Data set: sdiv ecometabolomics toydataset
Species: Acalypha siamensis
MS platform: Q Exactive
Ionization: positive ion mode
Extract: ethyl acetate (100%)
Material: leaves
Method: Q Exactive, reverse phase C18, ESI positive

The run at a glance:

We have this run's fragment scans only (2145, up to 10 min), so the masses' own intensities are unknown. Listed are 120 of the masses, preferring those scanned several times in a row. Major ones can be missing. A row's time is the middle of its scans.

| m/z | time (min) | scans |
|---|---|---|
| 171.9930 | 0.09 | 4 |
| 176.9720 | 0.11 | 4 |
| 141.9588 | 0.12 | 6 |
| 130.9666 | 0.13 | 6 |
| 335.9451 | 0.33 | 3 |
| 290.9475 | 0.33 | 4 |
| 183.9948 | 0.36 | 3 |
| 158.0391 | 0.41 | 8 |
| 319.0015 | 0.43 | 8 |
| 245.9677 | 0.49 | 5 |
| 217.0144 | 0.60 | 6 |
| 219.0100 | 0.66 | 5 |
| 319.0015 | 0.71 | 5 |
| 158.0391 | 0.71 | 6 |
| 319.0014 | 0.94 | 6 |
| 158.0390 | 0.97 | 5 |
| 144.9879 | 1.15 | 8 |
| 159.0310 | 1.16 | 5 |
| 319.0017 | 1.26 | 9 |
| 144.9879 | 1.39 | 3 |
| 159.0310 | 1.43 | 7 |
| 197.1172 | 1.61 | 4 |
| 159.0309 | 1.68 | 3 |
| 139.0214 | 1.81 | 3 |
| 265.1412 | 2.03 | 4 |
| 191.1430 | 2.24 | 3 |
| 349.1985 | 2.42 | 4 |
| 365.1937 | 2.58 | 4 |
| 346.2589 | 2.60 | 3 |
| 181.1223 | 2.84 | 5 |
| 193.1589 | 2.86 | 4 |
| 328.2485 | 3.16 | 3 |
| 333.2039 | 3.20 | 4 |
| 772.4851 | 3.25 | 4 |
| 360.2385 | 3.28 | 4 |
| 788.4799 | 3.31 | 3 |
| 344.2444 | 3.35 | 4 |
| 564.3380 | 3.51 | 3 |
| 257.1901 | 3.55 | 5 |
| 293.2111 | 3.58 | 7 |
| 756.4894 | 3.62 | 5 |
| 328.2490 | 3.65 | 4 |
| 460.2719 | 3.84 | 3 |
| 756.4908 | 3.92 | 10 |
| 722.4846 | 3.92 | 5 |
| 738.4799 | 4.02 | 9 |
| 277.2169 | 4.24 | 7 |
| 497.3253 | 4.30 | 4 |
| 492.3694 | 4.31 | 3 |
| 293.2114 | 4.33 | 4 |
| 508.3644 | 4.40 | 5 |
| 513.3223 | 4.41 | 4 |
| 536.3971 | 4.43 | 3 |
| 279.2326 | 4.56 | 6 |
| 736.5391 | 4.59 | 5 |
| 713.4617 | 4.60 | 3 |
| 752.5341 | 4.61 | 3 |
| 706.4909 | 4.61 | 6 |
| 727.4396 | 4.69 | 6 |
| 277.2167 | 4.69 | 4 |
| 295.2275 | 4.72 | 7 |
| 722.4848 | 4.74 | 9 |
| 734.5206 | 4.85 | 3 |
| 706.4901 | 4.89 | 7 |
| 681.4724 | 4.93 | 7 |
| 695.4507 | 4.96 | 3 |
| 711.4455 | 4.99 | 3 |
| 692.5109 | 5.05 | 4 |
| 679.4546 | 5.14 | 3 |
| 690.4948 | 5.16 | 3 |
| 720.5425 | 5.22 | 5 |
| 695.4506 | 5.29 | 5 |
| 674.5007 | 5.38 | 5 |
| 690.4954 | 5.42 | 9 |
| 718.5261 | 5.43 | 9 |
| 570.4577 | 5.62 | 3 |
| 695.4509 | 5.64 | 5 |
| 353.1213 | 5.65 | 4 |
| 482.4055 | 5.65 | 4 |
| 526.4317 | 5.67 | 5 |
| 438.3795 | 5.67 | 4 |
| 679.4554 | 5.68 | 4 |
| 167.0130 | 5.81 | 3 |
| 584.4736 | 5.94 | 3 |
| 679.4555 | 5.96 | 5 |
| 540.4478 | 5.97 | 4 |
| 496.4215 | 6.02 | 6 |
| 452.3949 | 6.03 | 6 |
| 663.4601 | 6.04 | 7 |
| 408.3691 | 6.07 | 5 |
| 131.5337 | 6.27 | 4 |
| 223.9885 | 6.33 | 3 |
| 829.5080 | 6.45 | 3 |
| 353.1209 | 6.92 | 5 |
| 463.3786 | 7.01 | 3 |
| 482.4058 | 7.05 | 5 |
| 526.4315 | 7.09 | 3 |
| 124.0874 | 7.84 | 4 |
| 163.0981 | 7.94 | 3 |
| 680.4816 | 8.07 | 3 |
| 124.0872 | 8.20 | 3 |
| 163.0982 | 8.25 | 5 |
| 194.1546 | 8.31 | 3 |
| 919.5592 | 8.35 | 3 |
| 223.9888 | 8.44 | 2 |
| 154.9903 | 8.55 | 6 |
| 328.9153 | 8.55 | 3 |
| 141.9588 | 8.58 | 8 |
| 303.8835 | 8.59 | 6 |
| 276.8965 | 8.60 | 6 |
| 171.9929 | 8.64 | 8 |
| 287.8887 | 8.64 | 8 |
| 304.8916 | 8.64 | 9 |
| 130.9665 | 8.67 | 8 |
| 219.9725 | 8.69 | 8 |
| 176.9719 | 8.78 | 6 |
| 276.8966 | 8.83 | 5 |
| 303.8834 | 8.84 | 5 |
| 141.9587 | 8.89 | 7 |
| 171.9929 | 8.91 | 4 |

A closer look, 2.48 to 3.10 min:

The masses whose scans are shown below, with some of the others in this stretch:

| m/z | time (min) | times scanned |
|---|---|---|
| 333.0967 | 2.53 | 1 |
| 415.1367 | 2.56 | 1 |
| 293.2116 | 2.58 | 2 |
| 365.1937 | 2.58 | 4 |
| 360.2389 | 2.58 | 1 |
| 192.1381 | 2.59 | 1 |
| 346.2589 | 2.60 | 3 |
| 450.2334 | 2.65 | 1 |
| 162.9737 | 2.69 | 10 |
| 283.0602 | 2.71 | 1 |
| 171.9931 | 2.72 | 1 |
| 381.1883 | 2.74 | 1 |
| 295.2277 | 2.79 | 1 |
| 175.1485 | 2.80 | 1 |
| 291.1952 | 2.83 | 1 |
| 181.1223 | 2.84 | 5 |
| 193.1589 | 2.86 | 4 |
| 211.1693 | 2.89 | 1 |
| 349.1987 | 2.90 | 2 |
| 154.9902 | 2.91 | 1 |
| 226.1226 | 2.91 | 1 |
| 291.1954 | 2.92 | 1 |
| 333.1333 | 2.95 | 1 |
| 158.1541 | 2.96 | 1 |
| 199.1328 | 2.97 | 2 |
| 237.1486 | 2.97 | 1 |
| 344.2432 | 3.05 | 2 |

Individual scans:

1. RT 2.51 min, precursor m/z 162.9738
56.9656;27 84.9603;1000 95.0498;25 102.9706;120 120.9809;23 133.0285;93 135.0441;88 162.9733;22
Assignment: Probably not a sample metabolite as such: calcium adduct ion, CaC3H7O3S+.

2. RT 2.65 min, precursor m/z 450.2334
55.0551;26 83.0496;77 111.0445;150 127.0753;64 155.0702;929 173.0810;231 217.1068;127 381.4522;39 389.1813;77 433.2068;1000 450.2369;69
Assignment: Likely 1,4,7,14,17,20-hexaoxacyclohexacosane-8,13,21,26-tetrone, O=C1CCCCC(=O)OCCOCCOC(=O)CCCCC(=O)OCCOCCO1 (C20H32O10, [M+NH4]+). Likely class: Carboxylic acids and derivatives.
Chance of each structure for C20H32O10 [M+NH4]+: 1,4,7,14,17,20-hexaoxacyclohexacosane-8,13,21,26-tetrone, O=C1CCCCC(=O)OCCOCCOC(=O)CCCCC(=O)OCCOCCO1: 0.72; not listed: 0.28
Fragment ions: 83.0496 C5H7O+; 111.0445 C6H7O2+; 127.0753 C7H11O2+; 155.0702 C8H11O3+; 173.0810 C8H13O4+; 217.1068 C10H17O5+; 389.1813 C18H29O9+ loss of C2H7NO; 433.2068 C20H33O10+ loss of NH3; 450.2369 C20H36NO10+ precursor

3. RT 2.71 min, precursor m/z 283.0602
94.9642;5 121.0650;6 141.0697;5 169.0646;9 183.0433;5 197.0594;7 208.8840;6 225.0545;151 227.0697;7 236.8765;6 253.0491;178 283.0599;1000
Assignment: Likely formula C16H10O5 ([M+H]+, ion C16H11O5+). Likely class: Isoflavonoids.
Chance of each structure for C16H10O5 [M+H]+: Pseudobaptigenin, O=c1c(-c2ccc3c(c2)OCO3)coc2cc(O)ccc12: 0.21; Dehydromaackiain, Oc1ccc2c(c1)OCc1c-2oc2cc3c(cc12)OCO3: 0.06; not listed: 0.73
Fragment ions: 169.0646 C12H9O+ loss of C4H2O4; 197.0594 C13H9O2+ loss of C3H2O3; 225.0545 C14H9O3+ loss of C2H2O2; 253.0491 C15H9O4+ loss of CH2O; 283.0599 C16H11O5+ precursor

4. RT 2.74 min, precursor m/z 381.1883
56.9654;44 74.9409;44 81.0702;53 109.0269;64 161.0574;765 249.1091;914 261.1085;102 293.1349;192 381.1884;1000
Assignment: Best ion formula, uncertain: C18H30NaO7+. A better scan would help confirm this.
Fragment ions: 81.0702 C6H9+; 109.0269 C4H6NaO2+; 161.0574 C8H10NaO2+; 249.1091 C12H18NaO4+ loss of C6H12O3; 381.1884 C18H30NaO7+ precursor

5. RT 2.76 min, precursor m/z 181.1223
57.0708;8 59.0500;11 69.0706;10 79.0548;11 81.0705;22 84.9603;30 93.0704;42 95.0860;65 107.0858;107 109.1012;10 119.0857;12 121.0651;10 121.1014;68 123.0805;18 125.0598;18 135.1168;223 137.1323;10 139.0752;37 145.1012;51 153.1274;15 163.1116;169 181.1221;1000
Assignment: Putatively Dihydroactinidiolide (C11H16O2, [M+H]+): C1CCC(C)(C)C2=CC(=O)OC12C. Class: Benzofurans.
Fragment ions: 57.0708 C4H9+ loss of C7H8O2; 59.0500 C3H7O+ loss of C8H10O; 69.0706 C5H9+ loss of C6H8O2; 79.0548 C6H7+ loss of C5H10O2; 81.0705 C6H9+ loss of C5H8O2; 93.0704 C7H9+ loss of C4H8O2; 95.0860 C7H11+ loss of C4H6O2; 107.0858 C8H11+ loss of C3H6O2; 109.1012 C8H13+ loss of C3H4O2; 119.0857 C9H11+ loss of C2H6O2; 121.0651 C8H9O+ loss of C3H8O; 121.1014 C9H13+ loss of C2H4O2; 123.0805 C8H11O+ loss of C3H6O; 125.0598 C7H9O2+ loss of C4H8; 135.1168 C10H15+ loss of CH2O2; 137.1323 C10H17+ loss of CO2; 139.0752 C8H11O2+ loss of C3H6; 145.1012 C11H13+ loss of 2 H2O; 153.1274 C10H17O+ loss of CO; 163.1116 C11H15O+ loss of H2O; 181.1221 C11H17O2+ precursor

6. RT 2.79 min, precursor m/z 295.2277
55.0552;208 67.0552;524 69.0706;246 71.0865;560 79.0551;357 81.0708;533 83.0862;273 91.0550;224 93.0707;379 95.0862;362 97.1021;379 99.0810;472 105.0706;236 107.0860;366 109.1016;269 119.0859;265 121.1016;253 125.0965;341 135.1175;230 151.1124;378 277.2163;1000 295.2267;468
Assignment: Composition C18H31O3+; not identified further.
Fragment ions: 55.0552 C4H7+; 67.0552 C5H7+; 69.0706 C5H9+; 71.0865 C5H11+; 79.0551 C6H7+; 81.0708 C6H9+; 83.0862 C6H11+; 91.0550 C7H7+; 93.0707 C7H9+; 95.0862 C7H11+; 97.1021 C7H13+ loss of C11H18O3; 99.0810 C6H11O+ loss of C12H20O2; 105.0706 C8H9+ loss of C10H22O3; 107.0860 C8H11+ loss of C10H20O3; 109.1016 C8H13+ loss of C10H18O3; 119.0859 C9H11+ loss of C9H20O3; 121.1016 C9H13+ loss of C9H18O3; 125.0965 C8H13O+ loss of C10H18O2; 135.1175 C10H15+ loss of C8H16O3; 151.1124 C10H15O+ loss of C8H16O2; 277.2163 C18H29O2+ loss of H2O; 295.2267 C18H31O3+ precursor

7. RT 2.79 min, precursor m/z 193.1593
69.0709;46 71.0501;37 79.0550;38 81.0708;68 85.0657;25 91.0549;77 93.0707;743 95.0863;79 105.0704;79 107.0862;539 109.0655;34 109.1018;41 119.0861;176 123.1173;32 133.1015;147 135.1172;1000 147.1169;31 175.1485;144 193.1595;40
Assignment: Likely formula C13H20O ([M+H]+, ion C13H21O+).
Chance of each structure for C13H20O [M+H]+: Ionone, CC(=O)C=CC1C(C)=CCCC1(C)C: 0.09; 1-(3-methyl-6-prop-1-en-2-ylcyclohex-2-en-1-yl)propan-2-one, C=C(C)C1CCC(C)=CC1CC(C)=O: 0.05; pseudoionone, CC(=O)C=CC=C(C)CCC=C(C)C: 0.04; not listed: 0.82
Fragment ions: 69.0709 C5H9+ loss of C8H12O; 81.0708 C6H9+ loss of C7H12O; 91.0549 C7H7+ loss of C6H14O; 93.0707 C7H9+ loss of C6H12O; 95.0863 C7H11+ loss of C6H10O; 105.0704 C8H9+ loss of C5H12O; 107.0862 C8H11+ loss of C5H10O; 109.1018 C8H13+ loss of C5H8O; 119.0861 C9H11+ loss of C4H10O; 133.1015 C10H13+ loss of C3H8O; 135.1172 C10H15+ loss of C3H6O; 175.1485 C13H19+ loss of H2O; 193.1595 C13H21O+ precursor

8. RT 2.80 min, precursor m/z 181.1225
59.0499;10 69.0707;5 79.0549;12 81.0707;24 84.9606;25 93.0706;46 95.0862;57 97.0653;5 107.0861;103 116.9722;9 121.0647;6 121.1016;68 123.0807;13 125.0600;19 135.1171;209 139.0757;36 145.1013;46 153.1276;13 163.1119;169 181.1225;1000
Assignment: Putatively Dihydroactinidiolide (C11H16O2, [M+H]+): CC1(C)CCCC2(C)OC(=O)C=C12. (Benzofurans).
Fragment ions: 59.0499 C3H7O+ loss of C8H10O; 69.0707 C5H9+ loss of C6H8O2; 79.0549 C6H7+ loss of C5H10O2; 81.0707 C6H9+ loss of C5H8O2; 93.0706 C7H9+ loss of C4H8O2; 95.0862 C7H11+ loss of C4H6O2; 97.0653 C6H9O+ loss of C5H8O; 107.0861 C8H11+ loss of C3H6O2; 121.0647 C8H9O+ loss of C3H8O; 121.1016 C9H13+ loss of C2H4O2; 123.0807 C8H11O+ loss of C3H6O; 125.0600 C7H9O2+ loss of C4H8; 135.1171 C10H15+ loss of CH2O2; 139.0757 C8H11O2+ loss of C3H6; 145.1013 C11H13+ loss of 2 H2O; 153.1276 C10H17O+ loss of CO; 163.1119 C11H15O+ loss of H2O; 181.1225 C11H17O2+ precursor

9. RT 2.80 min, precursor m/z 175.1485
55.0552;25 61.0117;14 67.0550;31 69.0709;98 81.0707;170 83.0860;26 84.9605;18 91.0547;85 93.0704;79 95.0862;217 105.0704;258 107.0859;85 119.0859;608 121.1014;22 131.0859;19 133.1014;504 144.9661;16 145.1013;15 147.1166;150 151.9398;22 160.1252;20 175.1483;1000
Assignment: Elutes with scan 7, and the two masses fit one molecule, C13H20O, as [M+H]+ there and [M+H-H2O]+ here. So this ion is probably C13H19+.
Chance of each structure for C13H20O [M+H-H2O]+: 2,5,5-trimethyl-1,3,6,7-tetrahydronaphthalen-2-ol, CC1(O)CC=C2C(=CCCC2(C)C)C1: 0.12; CC1=CC2=CC(O)CC(C)(C)C2CC1 (in silico): 0.03; not listed: 0.85
Fragment ions: 55.0552 C4H7+ loss of C9H12; 67.0550 C5H7+ loss of C8H12; 69.0709 C5H9+ loss of C8H10; 81.0707 C6H9+ loss of C7H10; 83.0860 C6H11+ loss of C7H8; 91.0547 C7H7+ loss of C6H12; 93.0704 C7H9+ loss of C6H10; 95.0862 C7H11+ loss of C6H8; 105.0704 C8H9+ loss of C5H10; 107.0859 C8H11+ loss of C5H8; 119.0859 C9H11+ loss of C4H8; 133.1014 C10H13+ loss of C3H6; 147.1166 C11H15+ loss of C2H4; 175.1483 C13H19+ precursor

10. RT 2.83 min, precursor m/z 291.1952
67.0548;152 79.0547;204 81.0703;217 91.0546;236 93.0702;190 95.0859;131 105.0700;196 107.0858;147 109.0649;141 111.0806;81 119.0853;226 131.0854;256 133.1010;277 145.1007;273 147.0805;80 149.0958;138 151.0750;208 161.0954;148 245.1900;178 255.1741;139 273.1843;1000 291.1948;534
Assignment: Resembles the [M+H-H2O]+ spectrum of Prostaglandin A1 (CCCCCC(O)C=CC1C=CC(=O)C1CCCCCCC(=O)O, m/z 319.2268); the precursor differs by -C2H4. Ion formula C18H27O3+. Treat the relationship as a lead only.
Fragment ions: 67.0548 C5H7+; 79.0547 C6H7+; 81.0703 C6H9+; 91.0546 C7H7+; 93.0702 C7H9+ loss of C11H18O3; 95.0859 C7H11+ loss of C11H16O3; 105.0700 C8H9+ loss of C10H18O3; 107.0858 C8H11+ loss of C10H16O3; 109.0649 C7H9O+ loss of C11H18O2; 119.0853 C9H11+ loss of C9H16O3; 131.0854 C10H11+ loss of C8H16O3; 133.1010 C10H13+ loss of C8H14O3; 145.1007 C11H13+ loss of C7H14O3; 147.0805 C10H11O+ loss of C8H16O2; 245.1900 C17H25O+ loss of CH2O2; 255.1741 C18H23O+ loss of 2 H2O; 273.1843 C18H25O2+ loss of H2O; 291.1948 C18H27O3+ precursor

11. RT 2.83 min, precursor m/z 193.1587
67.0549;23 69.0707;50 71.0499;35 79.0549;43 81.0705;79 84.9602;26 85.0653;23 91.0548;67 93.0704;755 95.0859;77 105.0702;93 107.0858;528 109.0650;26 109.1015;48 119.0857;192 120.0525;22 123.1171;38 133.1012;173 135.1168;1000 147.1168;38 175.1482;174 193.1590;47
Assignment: Composition C13H21O+; not identified further.
Fragment ions: 69.0707 C5H9+ loss of C8H12O; 79.0549 C6H7+ loss of C7H14O; 81.0705 C6H9+ loss of C7H12O; 91.0548 C7H7+ loss of C6H14O; 93.0704 C7H9+ loss of C6H12O; 95.0859 C7H11+ loss of C6H10O; 105.0702 C8H9+ loss of C5H12O; 107.0858 C8H11+ loss of C5H10O; 109.1015 C8H13+ loss of C5H8O; 119.0857 C9H11+ loss of C4H10O; 133.1012 C10H13+ loss of C3H8O; 135.1168 C10H15+ loss of C3H6O; 175.1482 C13H19+ loss of H2O; 193.1590 C13H21O+ precursor

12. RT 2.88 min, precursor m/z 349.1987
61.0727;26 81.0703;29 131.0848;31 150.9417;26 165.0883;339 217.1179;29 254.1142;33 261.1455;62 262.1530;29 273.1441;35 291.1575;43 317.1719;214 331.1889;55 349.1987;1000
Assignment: Likely formula C18H30O5 ([M+Na]+, ion C18H30NaO5+).
Fragment ions: 81.0703 C6H9+; 165.0883 C8H14NaO2+ loss of C10H16O3; 261.1455 C14H22NaO3+ loss of C4H8O2; 291.1575 C15H24NaO4+ loss of C3H6O; 317.1719 C17H26NaO4+ loss of CH4O; 331.1889 C18H28NaO4+ loss of H2O; 349.1987 C18H30NaO5+ precursor

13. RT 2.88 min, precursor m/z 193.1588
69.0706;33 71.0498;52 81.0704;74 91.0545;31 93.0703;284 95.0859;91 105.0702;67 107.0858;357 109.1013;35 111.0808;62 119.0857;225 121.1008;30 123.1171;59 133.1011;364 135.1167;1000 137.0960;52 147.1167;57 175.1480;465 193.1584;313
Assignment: Composition C13H21O+; not identified further.
Fragment ions: 71.0498 C4H7O+ loss of C9H14; 81.0704 C6H9+ loss of C7H12O; 93.0703 C7H9+ loss of C6H12O; 95.0859 C7H11+ loss of C6H10O; 105.0702 C8H9+ loss of C5H12O; 107.0858 C8H11+ loss of C5H10O; 111.0808 C7H11O+ loss of C6H10; 119.0857 C9H11+ loss of C4H10O; 123.1171 C9H15+ loss of C4H6O; 133.1011 C10H13+ loss of C3H8O; 135.1167 C10H15+ loss of C3H6O; 137.0960 C9H13O+ loss of C4H8; 147.1167 C11H15+ loss of C2H6O; 175.1480 C13H19+ loss of H2O; 193.1584 C13H21O+ precursor

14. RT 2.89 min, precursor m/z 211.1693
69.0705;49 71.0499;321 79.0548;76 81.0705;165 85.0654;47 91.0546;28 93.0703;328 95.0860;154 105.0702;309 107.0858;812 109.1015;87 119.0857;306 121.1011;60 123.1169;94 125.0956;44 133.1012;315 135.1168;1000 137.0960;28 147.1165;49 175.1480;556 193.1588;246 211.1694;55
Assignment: Likely formula C13H22O2 ([M+H]+, ion C13H23O2+).
Chance of each structure for C13H22O2 [M+H]+: CC(=O)CCC=C(C)CCC(=O)C(C)C (in silico): 0.09; C=C1CCC(O)C(C)(C)C1CCC(C)=O: 0.07; 4-(4-hydroxy-2,6,6-trimethylcyclohexen-1-yl)butan-2-one, CC(=O)CCC1=C(C)CC(O)CC1(C)C: 0.04; not listed: 0.80
Fragment ions: 69.0705 C5H9+ loss of C8H14O2; 71.0499 C4H7O+ loss of C9H16O; 79.0548 C6H7+ loss of C7H16O2; 81.0705 C6H9+ loss of C7H14O2; 85.0654 C5H9O+ loss of C8H14O; 93.0703 C7H9+ loss of C6H14O2; 95.0860 C7H11+ loss of C6H12O2; 105.0702 C8H9+; 107.0858 C8H11+ loss of C5H12O2; 109.1015 C8H13+ loss of C5H10O2; 121.1011 C9H13+ loss of C4H10O2; 123.1169 C9H15+ loss of C4H8O2; 125.0956 C8H13O+ loss of C5H10O; 133.1012 C10H13+; 135.1168 C10H15+ loss of C3H8O2; 147.1165 C11H15+; 175.1480 C13H19+ loss of 2 H2O; 193.1588 C13H21O+ loss of H2O; 211.1694 C13H23O2+ precursor

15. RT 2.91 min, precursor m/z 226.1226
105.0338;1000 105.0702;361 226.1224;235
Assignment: Composition C15H16NO+; not identified further. Likely class: Benzene and substituted derivatives.
Fragment ions: 105.0338 C7H5O+ loss of C8H11N; 105.0702 C8H9+ loss of C7H7NO; 226.1224 C15H16NO+ precursor

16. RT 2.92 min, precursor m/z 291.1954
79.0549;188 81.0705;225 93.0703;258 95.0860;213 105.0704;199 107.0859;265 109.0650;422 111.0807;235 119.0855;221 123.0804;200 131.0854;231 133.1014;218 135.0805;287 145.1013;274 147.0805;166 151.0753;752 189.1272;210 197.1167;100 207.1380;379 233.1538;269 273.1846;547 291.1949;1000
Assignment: Composition C18H27O3+; not identified further.
Fragment ions: 79.0549 C6H7+; 81.0705 C6H9+; 93.0703 C7H9+ loss of C11H18O3; 95.0860 C7H11+ loss of C11H16O3; 105.0704 C8H9+ loss of C10H18O3; 107.0859 C8H11+ loss of C10H16O3; 109.0650 C7H9O+ loss of C11H18O2; 111.0807 C7H11O+ loss of C11H16O2; 119.0855 C9H11+ loss of C9H16O3; 123.0804 C8H11O+ loss of C10H16O2; 131.0854 C10H11+ loss of C8H16O3; 133.1014 C10H13+ loss of C8H14O3; 135.0805 C9H11O+ loss of C9H16O2; 145.1013 C11H13+ loss of C7H14O3; 147.0805 C10H11O+ loss of C8H16O2; 151.0753 C9H11O2+ loss of C9H16O; 189.1272 C13H17O+ loss of C5H10O2; 207.1380 C13H19O2+ loss of C5H8O; 233.1538 C15H21O2+ loss of C3H6O; 273.1846 C18H25O2+ loss of H2O; 291.1949 C18H27O3+ precursor

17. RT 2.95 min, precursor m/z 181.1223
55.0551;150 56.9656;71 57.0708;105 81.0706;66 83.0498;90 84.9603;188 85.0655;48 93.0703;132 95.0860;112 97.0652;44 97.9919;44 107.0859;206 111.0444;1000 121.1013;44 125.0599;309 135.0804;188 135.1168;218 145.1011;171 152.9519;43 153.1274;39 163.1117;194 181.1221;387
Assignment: Composition C11H17O2+; not identified further.
Fragment ions: 55.0551 C4H7+ loss of C7H10O2; 57.0708 C4H9+ loss of C7H8O2; 81.0706 C6H9+ loss of C5H8O2; 83.0498 C5H7O+ loss of C6H10O; 85.0655 C5H9O+ loss of C6H8O; 93.0703 C7H9+ loss of C4H8O2; 95.0860 C7H11+ loss of C4H6O2; 97.0652 C6H9O+ loss of C5H8O; 107.0859 C8H11+ loss of C3H6O2; 111.0444 C6H7O2+ loss of C5H10; 121.1013 C9H13+ loss of C2H4O2; 125.0599 C7H9O2+ loss of C4H8; 135.0804 C9H11O+ loss of C2H6O; 135.1168 C10H15+ loss of CH2O2; 145.1011 C11H13+ loss of 2 H2O; 163.1117 C11H15O+ loss of H2O; 181.1221 C11H17O2+ precursor

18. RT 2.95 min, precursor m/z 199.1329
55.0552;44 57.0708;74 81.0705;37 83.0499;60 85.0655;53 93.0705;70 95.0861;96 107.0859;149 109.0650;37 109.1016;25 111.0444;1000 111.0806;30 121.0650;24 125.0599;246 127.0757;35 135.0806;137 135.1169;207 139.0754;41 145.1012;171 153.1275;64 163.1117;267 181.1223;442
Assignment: Composition C11H19O3+; not identified further.
Fragment ions: 55.0552 C4H7+ loss of C7H12O3; 57.0708 C4H9+ loss of C7H10O3; 83.0499 C5H7O+ loss of C6H12O2; 85.0655 C5H9O+ loss of C6H10O2; 93.0705 C7H9+ loss of C4H10O3; 95.0861 C7H11+ loss of C4H8O3; 107.0859 C8H11+ loss of C3H8O3; 111.0444 C6H7O2+ loss of C5H12O; 125.0599 C7H9O2+ loss of C4H10O; 135.0806 C9H11O+; 135.1169 C10H15+ loss of CH2O2 + H2O; 139.0754 C8H11O2+ loss of C3H8O; 145.1012 C11H13+ loss of 3 H2O; 153.1275 C10H17O+ loss of CH2O2; 163.1117 C11H15O+ loss of 2 H2O; 181.1223 C11H17O2+ loss of H2O

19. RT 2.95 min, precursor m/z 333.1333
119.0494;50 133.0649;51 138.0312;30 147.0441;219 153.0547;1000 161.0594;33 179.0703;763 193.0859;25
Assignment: [M+H]+ of C18H20O6; a weak lead is Duartin (-), COc1ccc(C2COc3c(ccc(O)c3OC)C2)c(OC)c1O or something close to it.
Chance of each structure for C18H20O6 [M+H]+: Duartin (-), COc1ccc(C2COc3c(ccc(O)c3OC)C2)c(OC)c1O: 0.34; 8,5'-dihydroxy-7,3',4'-trimethoxyflavan, COc1ccc2c(c1O)OC(c1cc(O)c(OC)c(OC)c1)CC2: 0.12; not listed: 0.54
Fragment ions: 119.0494 C8H7O+; 133.0649 C9H9O+; 147.0441 C9H7O2+ loss of C9H14O4; 153.0547 C8H9O3+ loss of C10H12O3; 179.0703 C10H11O3+ loss of C8H10O3

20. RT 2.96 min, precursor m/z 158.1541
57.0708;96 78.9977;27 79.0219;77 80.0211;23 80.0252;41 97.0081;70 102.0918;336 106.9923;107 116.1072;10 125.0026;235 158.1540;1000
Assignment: Likely formula C9H19NO ([M+H]+, ion C9H20NO+).

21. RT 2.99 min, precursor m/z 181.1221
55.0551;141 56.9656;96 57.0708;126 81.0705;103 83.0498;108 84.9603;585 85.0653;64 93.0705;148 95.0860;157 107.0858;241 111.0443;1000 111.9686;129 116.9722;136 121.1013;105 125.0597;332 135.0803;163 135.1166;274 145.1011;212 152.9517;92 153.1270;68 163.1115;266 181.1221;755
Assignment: Composition C11H17O2+; not identified further.
Fragment ions: 55.0551 C4H7+ loss of C7H10O2; 57.0708 C4H9+ loss of C7H8O2; 81.0705 C6H9+ loss of C5H8O2; 83.0498 C5H7O+ loss of C6H10O; 85.0653 C5H9O+ loss of C6H8O; 93.0705 C7H9+ loss of C4H8O2; 95.0860 C7H11+ loss of C4H6O2; 107.0858 C8H11+ loss of C3H6O2; 111.0443 C6H7O2+ loss of C5H10; 121.1013 C9H13+ loss of C2H4O2; 125.0597 C7H9O2+ loss of C4H8; 135.0803 C9H11O+ loss of C2H6O; 135.1166 C10H15+ loss of CH2O2; 145.1011 C11H13+ loss of 2 H2O; 153.1270 C10H17O+ loss of CO; 163.1115 C11H15O+ loss of H2O; 181.1221 C11H17O2+ precursor

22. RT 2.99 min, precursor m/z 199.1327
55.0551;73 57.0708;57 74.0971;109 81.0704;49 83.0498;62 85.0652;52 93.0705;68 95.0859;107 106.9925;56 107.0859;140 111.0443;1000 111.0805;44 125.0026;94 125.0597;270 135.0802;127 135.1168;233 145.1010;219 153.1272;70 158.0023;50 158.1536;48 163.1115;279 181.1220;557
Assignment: Composition C11H19O3+; not identified further.
Fragment ions: 55.0551 C4H7+ loss of C7H12O3; 57.0708 C4H9+ loss of C7H10O3; 81.0704 C6H9+ loss of C5H10O3; 83.0498 C5H7O+ loss of C6H12O2; 85.0652 C5H9O+ loss of C6H10O2; 93.0705 C7H9+ loss of C4H10O3; 95.0859 C7H11+ loss of C4H8O3; 107.0859 C8H11+ loss of C3H8O3; 111.0443 C6H7O2+ loss of C5H12O; 111.0805 C7H11O+ loss of C4H8O2; 125.0597 C7H9O2+ loss of C4H10O; 135.0802 C9H11O+; 135.1168 C10H15+ loss of CH2O2 + H2O; 145.1010 C11H13+ loss of 3 H2O; 153.1272 C10H17O+ loss of CH2O2; 163.1115 C11H15O+ loss of 2 H2O; 181.1220 C11H17O2+ loss of H2O

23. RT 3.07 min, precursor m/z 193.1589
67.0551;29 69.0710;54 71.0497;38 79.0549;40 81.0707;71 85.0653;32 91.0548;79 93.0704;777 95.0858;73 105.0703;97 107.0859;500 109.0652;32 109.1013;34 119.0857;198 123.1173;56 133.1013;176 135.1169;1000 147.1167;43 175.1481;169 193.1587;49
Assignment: Elutes with scan 14, and together they fit one molecule, C13H22O2, as [M+H]+ there and [M+H-H2O]+ here. So this ion is probably C13H21O+.
Chance of each structure for C13H20O [M+H]+: Ionone, CC(=O)C=CC1C(C)=CCCC1(C)C: 0.09; 1-(3-methyl-6-prop-1-en-2-ylcyclohex-2-en-1-yl)propan-2-one, C=C(C)C1CCC(C)=CC1CC(C)=O: 0.05; pseudoionone, CC(=O)C=CC=C(C)CCC=C(C)C: 0.04; not listed: 0.82
Fragment ions: 69.0710 C5H9+ loss of C8H12O; 81.0707 C6H9+ loss of C7H12O; 91.0548 C7H7+ loss of C6H14O; 93.0704 C7H9+ loss of C6H12O; 95.0858 C7H11+ loss of C6H10O; 105.0703 C8H9+ loss of C5H12O; 107.0859 C8H11+ loss of C5H10O; 119.0857 C9H11+ loss of C4H10O; 123.1173 C9H15+ loss of C4H6O; 133.1013 C10H13+ loss of C3H8O; 135.1169 C10H15+ loss of C3H6O; 147.1167 C11H15+ loss of C2H6O; 175.1481 C13H19+ loss of H2O; 193.1587 C13H21O+ precursor

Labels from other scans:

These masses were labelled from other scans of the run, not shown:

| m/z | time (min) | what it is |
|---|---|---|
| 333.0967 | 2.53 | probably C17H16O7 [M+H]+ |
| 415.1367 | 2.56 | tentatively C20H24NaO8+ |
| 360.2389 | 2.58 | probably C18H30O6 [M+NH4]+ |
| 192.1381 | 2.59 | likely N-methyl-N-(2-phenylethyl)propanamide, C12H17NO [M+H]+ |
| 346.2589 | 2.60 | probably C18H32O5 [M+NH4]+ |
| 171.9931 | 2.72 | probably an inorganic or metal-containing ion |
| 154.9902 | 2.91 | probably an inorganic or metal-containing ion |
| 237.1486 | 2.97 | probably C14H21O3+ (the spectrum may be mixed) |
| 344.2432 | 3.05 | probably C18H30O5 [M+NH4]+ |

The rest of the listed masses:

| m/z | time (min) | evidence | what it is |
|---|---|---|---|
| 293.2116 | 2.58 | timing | probably [M+H-2H2O]+ of the molecule that gives 346.2589 (C18H32O5) |
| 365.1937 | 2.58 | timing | probably [M+Na]+ of the molecule that gives 360.2389 (C18H30O6) |
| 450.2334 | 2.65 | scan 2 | likely 1,4,7,14,17,20-hexaoxacyclohexacosane-8,13,21,26-tetrone, C20H32O10 [M+NH4]+, usually a lab contaminant |
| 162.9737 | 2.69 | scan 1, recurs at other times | probably a calcium adduct ion (perhaps background, or a peak's tail) |
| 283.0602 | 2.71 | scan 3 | probably C16H10O5 [M+H]+ |
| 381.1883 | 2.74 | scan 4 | tentatively C18H30NaO7+ |
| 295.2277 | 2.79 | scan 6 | C18H31O3+ |
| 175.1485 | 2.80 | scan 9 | C13H19+ |
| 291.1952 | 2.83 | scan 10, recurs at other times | C18H27O3+ (perhaps background, or a peak's tail) |
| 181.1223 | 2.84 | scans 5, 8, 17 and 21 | putatively Dihydroactinidiolide, C11H16O2 [M+H]+ |
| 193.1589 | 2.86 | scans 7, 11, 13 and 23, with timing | probably [M+H-H2O]+ of the molecule that gives 211.1693 (C13H22O2) |
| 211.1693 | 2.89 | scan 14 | probably C13H22O2 [M+H]+ |
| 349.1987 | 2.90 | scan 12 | probably C18H30O5 [M+Na]+ |
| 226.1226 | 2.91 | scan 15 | C15H16NO+ |
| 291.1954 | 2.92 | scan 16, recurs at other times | C18H27O3+ (perhaps background, or a peak's tail) |
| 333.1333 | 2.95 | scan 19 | tentatively Duartin (-) or an isomer, C18H20O6 [M+H]+ |
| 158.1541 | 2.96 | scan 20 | probably C9H19NO [M+H]+ |
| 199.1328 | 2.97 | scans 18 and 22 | C11H19O3+ |

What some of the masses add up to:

- At 2.58 min, 2 masses probably come from one molecule, C18H30O6: 360.2389 [M+NH4]+ and 365.1937 [M+Na]+.
- At 2.60 min, 2 masses probably come from one molecule, C18H32O5: 346.2589 [M+NH4]+ and 293.2116 [M+H-2H2O]+.
- At 2.89 min, 2 masses probably come from one molecule, C13H22O2: 211.1693 [M+H]+ and 193.1589 [M+H-H2O]+.